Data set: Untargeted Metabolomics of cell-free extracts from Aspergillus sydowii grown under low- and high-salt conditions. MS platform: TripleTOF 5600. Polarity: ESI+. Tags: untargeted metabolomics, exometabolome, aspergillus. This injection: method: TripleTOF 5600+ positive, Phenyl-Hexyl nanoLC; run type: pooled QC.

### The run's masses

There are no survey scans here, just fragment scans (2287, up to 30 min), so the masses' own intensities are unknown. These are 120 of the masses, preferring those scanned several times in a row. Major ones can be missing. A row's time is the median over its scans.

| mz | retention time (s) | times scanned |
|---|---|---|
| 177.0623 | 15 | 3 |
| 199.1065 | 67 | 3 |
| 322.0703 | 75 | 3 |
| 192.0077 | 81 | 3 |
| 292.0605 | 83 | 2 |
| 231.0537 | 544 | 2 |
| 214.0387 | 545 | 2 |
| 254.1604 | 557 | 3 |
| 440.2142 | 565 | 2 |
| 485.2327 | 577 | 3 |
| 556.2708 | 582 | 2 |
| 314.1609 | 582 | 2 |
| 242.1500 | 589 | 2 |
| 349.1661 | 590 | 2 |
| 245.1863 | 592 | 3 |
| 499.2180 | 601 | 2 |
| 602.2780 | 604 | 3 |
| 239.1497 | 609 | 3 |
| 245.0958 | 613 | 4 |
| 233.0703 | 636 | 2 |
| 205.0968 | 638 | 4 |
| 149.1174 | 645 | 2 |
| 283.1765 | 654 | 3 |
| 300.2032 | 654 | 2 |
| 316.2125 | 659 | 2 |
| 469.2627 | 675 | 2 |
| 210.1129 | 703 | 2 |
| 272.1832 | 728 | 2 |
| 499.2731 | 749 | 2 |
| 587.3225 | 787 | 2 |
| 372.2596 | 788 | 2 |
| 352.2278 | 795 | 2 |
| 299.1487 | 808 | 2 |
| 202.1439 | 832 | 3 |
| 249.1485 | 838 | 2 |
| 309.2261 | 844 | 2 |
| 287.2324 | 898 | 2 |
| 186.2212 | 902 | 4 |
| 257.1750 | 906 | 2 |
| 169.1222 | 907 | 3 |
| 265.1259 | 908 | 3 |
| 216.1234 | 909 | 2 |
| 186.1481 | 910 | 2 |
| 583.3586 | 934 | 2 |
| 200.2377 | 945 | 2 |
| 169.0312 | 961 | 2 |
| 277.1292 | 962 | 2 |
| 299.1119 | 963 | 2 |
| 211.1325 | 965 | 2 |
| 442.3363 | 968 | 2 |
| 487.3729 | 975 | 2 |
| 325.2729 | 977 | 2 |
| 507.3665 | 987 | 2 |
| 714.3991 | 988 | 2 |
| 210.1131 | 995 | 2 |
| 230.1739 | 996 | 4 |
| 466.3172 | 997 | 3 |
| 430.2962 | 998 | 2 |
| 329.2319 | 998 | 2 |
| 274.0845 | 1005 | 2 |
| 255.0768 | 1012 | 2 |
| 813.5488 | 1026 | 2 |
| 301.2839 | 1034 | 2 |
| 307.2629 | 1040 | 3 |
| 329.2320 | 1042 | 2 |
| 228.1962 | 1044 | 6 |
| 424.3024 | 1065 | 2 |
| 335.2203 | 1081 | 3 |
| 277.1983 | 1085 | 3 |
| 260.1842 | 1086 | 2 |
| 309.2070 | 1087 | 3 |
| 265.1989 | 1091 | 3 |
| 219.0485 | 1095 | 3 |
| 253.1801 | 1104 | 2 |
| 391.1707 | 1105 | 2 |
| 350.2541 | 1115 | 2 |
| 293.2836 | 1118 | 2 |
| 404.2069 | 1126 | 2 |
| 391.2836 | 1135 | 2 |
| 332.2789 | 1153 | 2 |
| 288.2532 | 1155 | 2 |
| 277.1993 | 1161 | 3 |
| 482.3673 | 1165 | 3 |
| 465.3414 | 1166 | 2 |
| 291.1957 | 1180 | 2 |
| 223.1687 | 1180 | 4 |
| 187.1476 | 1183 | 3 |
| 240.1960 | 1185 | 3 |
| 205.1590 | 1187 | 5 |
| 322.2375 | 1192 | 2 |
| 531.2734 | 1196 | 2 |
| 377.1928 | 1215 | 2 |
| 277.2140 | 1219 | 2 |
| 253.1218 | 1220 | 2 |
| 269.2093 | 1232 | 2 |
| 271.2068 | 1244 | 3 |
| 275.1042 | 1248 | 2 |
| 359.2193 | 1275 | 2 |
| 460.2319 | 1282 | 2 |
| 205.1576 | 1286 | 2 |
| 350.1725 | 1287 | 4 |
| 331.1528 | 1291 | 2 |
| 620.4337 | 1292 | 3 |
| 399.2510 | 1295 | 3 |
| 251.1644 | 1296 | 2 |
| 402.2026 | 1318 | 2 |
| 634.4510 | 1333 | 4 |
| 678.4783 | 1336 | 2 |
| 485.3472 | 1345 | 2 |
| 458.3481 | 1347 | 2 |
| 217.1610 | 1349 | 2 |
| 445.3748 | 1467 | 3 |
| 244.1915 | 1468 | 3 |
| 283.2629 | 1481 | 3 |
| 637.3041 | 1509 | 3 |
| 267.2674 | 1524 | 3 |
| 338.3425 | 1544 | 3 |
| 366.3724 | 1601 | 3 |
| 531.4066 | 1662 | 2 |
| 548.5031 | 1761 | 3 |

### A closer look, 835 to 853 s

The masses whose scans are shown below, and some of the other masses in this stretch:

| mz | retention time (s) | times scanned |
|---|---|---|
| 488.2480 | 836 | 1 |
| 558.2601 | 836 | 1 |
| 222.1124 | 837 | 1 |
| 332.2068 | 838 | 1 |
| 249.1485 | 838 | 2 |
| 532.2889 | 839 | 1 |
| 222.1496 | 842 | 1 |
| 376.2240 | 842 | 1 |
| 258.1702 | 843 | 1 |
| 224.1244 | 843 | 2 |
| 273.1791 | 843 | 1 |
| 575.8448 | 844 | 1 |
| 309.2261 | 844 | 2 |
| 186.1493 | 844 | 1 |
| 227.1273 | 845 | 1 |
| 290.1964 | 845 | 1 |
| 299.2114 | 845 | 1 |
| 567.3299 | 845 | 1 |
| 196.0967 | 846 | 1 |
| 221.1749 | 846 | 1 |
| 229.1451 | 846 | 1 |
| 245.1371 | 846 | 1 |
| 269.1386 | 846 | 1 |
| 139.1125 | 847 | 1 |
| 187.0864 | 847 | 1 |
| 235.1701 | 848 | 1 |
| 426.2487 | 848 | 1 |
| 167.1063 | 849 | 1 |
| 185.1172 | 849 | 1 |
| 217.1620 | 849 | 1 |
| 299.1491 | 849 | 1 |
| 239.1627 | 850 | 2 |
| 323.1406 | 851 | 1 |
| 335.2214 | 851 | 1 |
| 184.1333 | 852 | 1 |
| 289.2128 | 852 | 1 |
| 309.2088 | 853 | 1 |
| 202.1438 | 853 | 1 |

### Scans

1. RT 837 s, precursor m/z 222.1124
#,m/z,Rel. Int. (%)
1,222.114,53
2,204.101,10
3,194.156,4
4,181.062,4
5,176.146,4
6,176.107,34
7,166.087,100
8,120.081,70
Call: Likely 3-phenyl-2-(propanoylamino)propanoic acid, CCC(=O)NC(Cc1ccccc1)C(=O)O (C12H15NO3, [M+H]+). Likely class: Carboxylic acids and derivatives.
Annotated peaks:
  m/z 120.081 C8H10N+ phenylalanine immonium
  m/z 166.087 C9H12NO2+ (*NC(Cc1ccccc1)C(=O)O)
  m/z 176.107 C11H14NO+ (CH2O2 lost)
  m/z 204.101 C12H14NO2+ (H2O lost)
  m/z 222.114 precursor
Ranked candidates for C12H15NO3 [M+H]+:
  3-phenyl-2-(propanoylamino)propanoic acid, CCC(=O)NC(Cc1ccccc1)C(=O)O: 0.74
  other: 0.26

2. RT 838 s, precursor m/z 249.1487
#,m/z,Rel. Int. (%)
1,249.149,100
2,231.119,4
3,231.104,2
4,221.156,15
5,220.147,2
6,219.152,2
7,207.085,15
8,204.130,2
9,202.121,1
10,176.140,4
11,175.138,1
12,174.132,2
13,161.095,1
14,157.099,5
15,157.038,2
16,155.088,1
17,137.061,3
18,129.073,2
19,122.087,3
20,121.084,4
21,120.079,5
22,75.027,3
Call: Best ion formula, uncertain: C15H21O3+.

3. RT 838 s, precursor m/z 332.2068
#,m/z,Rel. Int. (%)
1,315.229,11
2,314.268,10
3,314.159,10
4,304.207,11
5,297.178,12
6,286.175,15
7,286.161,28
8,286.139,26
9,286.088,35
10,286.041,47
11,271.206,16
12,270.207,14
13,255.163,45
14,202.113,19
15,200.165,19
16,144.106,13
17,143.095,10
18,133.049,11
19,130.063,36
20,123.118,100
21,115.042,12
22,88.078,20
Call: Losses from the precursor: C5H8O4 to 200.165. Fragments with one fitting formula: 123.118 C9H15+.

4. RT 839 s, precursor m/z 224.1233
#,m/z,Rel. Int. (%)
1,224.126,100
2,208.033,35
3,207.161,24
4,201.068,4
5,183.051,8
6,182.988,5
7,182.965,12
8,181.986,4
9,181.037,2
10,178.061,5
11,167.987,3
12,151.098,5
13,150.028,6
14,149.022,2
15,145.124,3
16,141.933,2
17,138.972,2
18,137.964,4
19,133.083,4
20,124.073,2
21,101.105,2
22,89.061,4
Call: Best ion formula, uncertain: C10H19NNaO3+. Another ion of the same compound would help confirm this.

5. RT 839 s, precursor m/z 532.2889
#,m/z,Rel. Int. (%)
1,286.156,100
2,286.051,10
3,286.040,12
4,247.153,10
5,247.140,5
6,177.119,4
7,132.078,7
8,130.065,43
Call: Best ion formula, uncertain: C30H38N5O4+.
Annotated peaks:
  m/z 130.065 C9H8N+
  m/z 132.078 C4H10N3O2+
  m/z 247.140 C9H19N4O4+
  m/z 286.156 C16H20N3O2+

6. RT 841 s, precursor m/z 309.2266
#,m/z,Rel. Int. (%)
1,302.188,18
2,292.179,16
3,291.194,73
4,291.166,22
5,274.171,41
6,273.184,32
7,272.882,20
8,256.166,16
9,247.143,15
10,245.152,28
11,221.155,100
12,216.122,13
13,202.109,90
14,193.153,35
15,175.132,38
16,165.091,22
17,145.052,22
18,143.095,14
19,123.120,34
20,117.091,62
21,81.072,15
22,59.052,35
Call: Best ion formula, uncertain: C15H33O6+. A better scan would help confirm this.

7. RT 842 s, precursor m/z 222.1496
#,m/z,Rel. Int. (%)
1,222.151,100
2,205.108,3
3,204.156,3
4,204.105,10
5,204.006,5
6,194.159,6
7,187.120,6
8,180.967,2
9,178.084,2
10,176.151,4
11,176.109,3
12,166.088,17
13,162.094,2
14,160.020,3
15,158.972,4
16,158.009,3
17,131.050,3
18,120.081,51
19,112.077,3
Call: The ion is C13H20NO2+.
Annotated peaks:
  m/z 112.077 C6H10NO+
  m/z 120.081 C8H10N+
  m/z 166.088 C9H12NO2+ (C4H8 lost)
  m/z 176.109 C11H14NO+ (C2H6O lost)
  m/z 222.151 precursor

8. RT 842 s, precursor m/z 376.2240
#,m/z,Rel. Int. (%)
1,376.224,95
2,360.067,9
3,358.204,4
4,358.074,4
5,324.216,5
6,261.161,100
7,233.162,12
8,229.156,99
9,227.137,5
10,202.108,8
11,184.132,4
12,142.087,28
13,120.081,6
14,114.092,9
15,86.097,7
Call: Ion C20H30N3O4+, likely [M+H]+ of C20H29N3O4; structure open.
Annotated peaks:
  m/z 86.097 C5H12N+
  m/z 114.092 C6H12NO+
  m/z 120.081 C8H10N+
  m/z 142.087 C7H12NO2+
  m/z 184.132 C10H18NO2+
  m/z 202.108 C9H16NO4+
  m/z 229.156 C11H21N2O3+
  m/z 261.161 C15H21N2O2+
  m/z 376.224 precursor
Ranked candidates for C20H29N3O4 [M+H]+:
  CC(C)C(C(=O)N1CCCC1C(=O)O)N(C)C(=O)C(N)Cc1ccccc1 (in silico): 0.20
  other: 0.80

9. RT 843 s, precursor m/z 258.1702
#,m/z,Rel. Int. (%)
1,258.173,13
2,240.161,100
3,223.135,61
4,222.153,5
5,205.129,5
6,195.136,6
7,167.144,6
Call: Best ion formula, uncertain: C13H24NO4+.
Annotated peaks:
  m/z 167.144 C11H19O+ (C2H5NO3 lost)
  m/z 223.135 C13H19O3+ (H2O + NH3 lost)
  m/z 240.161 C13H22NO3+ (H2O lost)
  m/z 258.173 precursor

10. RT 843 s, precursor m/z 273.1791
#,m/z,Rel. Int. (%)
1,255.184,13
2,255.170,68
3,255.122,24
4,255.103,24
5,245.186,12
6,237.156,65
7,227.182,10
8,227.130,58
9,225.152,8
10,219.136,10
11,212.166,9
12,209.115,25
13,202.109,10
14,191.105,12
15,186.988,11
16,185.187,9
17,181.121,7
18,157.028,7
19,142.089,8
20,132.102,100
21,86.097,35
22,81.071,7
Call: Losses from the precursor: H2O to 255.170, CO to 245.186. Fragments with one fitting formula: 86.097 C5H12N+.

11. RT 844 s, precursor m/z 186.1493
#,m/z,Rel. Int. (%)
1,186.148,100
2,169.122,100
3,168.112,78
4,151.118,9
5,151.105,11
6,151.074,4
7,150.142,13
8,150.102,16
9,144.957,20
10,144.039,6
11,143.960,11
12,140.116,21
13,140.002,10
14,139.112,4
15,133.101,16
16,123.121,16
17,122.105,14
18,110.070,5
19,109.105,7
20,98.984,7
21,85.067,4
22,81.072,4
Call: Best ion formula, uncertain: C10H20NO2+.

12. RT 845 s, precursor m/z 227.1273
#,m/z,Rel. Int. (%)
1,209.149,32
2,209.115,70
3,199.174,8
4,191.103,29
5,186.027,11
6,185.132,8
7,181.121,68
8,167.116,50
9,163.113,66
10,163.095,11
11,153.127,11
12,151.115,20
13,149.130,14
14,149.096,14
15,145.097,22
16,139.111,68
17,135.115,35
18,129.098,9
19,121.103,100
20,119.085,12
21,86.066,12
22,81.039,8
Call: Losses from the precursor: CH2O2 to 181.121, CH2O2 + H2O to 163.113, C2H2O3 to 153.127. Fragments with one fitting formula: 121.103 C9H13+.

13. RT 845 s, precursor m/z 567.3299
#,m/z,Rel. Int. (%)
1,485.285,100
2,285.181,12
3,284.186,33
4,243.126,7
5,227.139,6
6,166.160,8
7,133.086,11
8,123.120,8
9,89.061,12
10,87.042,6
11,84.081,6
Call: Fragments with one fitting formula: 89.061 C4H9O2+, 84.081 C5H10N+.

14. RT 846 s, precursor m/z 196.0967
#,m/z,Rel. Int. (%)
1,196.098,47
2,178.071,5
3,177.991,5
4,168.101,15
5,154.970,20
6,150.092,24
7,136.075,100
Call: Best ion formula, uncertain: C10H14NO3+. Another ion of the same compound would help confirm this.
Annotated peaks:
  m/z 150.092 C9H12NO+ (CH2O2 lost)
  m/z 168.101 C9H14NO2+ (CO lost)
  m/z 196.098 precursor

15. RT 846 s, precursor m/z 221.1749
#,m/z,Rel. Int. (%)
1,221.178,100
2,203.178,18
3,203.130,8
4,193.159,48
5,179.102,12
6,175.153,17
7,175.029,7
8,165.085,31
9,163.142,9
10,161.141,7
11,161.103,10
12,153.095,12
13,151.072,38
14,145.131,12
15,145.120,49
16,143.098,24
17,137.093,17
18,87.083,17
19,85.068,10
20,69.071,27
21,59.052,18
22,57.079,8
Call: Fragments with one fitting formula: 161.141 C6H17N4O+.

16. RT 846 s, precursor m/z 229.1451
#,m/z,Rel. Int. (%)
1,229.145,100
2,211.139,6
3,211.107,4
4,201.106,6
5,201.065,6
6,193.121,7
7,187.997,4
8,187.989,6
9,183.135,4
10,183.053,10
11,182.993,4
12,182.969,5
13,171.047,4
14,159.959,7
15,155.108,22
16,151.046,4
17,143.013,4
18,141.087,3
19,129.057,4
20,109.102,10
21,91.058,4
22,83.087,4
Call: Losses from the precursor: C6H10O4 to 83.087. Fragments with one fitting formula: 109.102 C8H13+, 83.087 C6H11+.

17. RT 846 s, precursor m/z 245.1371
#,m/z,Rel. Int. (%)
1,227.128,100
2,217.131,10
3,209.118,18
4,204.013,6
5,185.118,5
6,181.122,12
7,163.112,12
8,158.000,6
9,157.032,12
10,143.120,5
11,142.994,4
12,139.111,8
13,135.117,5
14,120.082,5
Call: Losses from the precursor: H2O to 227.128, 2 H2O to 209.118, CH2O2 + H2O to 181.122. Tentative formulas, best first: C12H21O5+, score 0.95. The first would be C12H20O5 as [M+H]+. If C12H21O5+: peaks explained: 227.128 C12H19O4+, 209.118 C12H17O3+, 185.118 C10H17O3+, 181.122 C11H17O2+, 163.112 C11H15O+, 139.111 C9H15O+, 135.117 C10H15+.

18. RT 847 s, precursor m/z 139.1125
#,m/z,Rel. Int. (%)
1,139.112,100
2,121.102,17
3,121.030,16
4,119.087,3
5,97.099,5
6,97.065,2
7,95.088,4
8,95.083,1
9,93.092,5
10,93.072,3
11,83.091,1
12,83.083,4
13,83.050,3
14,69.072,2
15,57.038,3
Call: The ion is C9H15O+.

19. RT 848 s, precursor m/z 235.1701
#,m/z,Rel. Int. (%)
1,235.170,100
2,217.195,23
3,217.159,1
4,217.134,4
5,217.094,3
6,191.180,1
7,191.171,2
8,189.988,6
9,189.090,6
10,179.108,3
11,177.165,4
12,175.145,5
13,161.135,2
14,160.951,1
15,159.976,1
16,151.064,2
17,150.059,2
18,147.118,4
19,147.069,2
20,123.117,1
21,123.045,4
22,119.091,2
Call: Best ion formula, uncertain: C15H23O2+. Another ion of the same compound would help confirm this.

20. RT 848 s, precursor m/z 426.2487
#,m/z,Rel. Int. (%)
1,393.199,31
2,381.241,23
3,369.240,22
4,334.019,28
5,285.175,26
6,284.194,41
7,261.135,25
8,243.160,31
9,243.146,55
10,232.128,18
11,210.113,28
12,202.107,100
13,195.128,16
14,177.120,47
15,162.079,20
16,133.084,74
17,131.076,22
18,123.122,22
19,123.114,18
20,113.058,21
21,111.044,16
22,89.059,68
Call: Fragments with one fitting formula: 89.059 C4H9O2+.

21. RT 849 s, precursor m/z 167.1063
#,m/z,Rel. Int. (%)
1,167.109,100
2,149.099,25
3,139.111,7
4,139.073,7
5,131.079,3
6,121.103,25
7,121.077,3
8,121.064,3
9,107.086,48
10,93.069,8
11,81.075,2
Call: Ion C10H15O2+, likely [M+H]+ of C10H14O2; structure open.
Annotated peaks:
  m/z 93.069 C7H9+ (C3H6O2 lost)
  m/z 107.086 C8H11+ (C2H4O2 lost)
  m/z 121.064 C8H9O+ (C2H6O lost)
  m/z 121.103 C9H13+ (CH2O2 lost)
  m/z 139.111 C9H15O+ (CO lost)
  m/z 167.109 precursor

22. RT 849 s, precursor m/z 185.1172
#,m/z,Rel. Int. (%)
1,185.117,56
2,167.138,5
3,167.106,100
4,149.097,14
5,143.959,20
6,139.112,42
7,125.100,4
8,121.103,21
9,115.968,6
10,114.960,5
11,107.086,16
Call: Ion C10H17O3+, likely [M+H]+ of C10H16O3; structure open.
Annotated peaks:
  m/z 107.086 C8H11+ (C2H6O3 lost)
  m/z 121.103 C9H13+ (CH2O2 + H2O lost)
  m/z 139.112 C9H15O+ (CH2O2 lost)
  m/z 149.097 C10H13O+ (2 H2O lost)
  m/z 167.106 C10H15O2+ (H2O lost)
  m/z 185.117 precursor

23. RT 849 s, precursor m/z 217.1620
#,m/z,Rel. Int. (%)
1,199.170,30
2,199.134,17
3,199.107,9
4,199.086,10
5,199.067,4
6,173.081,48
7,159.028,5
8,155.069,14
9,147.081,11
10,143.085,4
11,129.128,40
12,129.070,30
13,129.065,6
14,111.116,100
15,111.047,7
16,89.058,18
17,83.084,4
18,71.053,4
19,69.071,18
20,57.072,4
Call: Fragments with one fitting formula: 111.116 C8H15+, 69.071 C5H9+.

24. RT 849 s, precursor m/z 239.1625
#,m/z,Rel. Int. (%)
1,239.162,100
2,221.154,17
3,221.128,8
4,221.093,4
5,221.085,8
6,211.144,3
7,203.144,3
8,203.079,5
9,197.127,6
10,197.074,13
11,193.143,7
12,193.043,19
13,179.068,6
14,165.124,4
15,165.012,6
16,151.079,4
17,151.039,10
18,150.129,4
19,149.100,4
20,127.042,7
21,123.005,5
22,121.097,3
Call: Best ion formula, uncertain: C14H23O3+. A better scan would help confirm this.

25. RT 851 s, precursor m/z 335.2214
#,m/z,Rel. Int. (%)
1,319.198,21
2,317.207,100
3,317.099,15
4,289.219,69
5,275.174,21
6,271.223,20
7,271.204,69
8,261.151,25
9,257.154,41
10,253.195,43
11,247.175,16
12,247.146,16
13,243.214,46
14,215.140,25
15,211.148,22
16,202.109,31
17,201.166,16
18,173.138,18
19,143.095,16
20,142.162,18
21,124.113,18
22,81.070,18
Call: Losses from the precursor: CH2O2 to 289.219. Fragments with one fitting formula: 124.113 C8H14N+.

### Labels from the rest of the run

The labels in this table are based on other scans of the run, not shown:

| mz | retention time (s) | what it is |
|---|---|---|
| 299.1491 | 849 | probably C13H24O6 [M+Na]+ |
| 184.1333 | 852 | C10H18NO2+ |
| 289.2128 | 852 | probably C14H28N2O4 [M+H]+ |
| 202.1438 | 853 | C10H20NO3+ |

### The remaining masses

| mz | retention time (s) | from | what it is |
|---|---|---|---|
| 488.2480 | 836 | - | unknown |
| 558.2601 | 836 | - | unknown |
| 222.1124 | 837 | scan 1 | likely 3-phenyl-2-(propanoylamino)propanoic acid, C12H15NO3 [M+H]+ |
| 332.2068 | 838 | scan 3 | unknown |
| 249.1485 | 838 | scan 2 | tentatively C15H21O3+ |
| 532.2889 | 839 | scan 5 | tentatively C30H38N5O4+ |
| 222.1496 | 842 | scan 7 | C13H20NO2+ |
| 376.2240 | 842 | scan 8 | probably C20H29N3O4 [M+H]+ |
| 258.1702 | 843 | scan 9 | tentatively C13H24NO4+ |
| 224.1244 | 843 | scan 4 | tentatively C10H19NNaO3+ |
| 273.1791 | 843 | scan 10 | unknown |
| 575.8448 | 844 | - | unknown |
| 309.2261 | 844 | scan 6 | tentatively C15H33O6+ |
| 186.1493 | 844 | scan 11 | tentatively C10H20NO2+ |
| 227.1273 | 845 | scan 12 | unknown |
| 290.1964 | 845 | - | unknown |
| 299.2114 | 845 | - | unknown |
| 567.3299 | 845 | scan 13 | unknown |
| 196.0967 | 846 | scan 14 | tentatively C10H14NO3+ |
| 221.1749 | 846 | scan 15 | unknown |
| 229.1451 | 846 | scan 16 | unknown |
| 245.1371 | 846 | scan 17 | unknown |
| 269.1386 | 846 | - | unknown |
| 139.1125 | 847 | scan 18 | probably C9H15O+ |
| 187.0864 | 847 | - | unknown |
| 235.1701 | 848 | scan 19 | tentatively C15H23O2+ |
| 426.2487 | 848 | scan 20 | unknown |
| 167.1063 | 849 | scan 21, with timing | probably [M+H-H2O]+ of the molecule that gives 185.1172 (C10H16O3) |
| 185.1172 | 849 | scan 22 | probably C10H16O3 [M+H]+ |
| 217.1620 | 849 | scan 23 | unknown |
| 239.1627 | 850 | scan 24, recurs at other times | tentatively C14H23O3+ (perhaps background, or a peak's tail) |
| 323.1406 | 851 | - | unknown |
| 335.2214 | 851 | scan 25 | unknown |
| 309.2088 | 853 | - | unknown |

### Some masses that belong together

- At 849 s, 2 masses probably come from one molecule, C10H16O3: 185.1172 [M+H]+ and 167.1063 [M+H-H2O]+.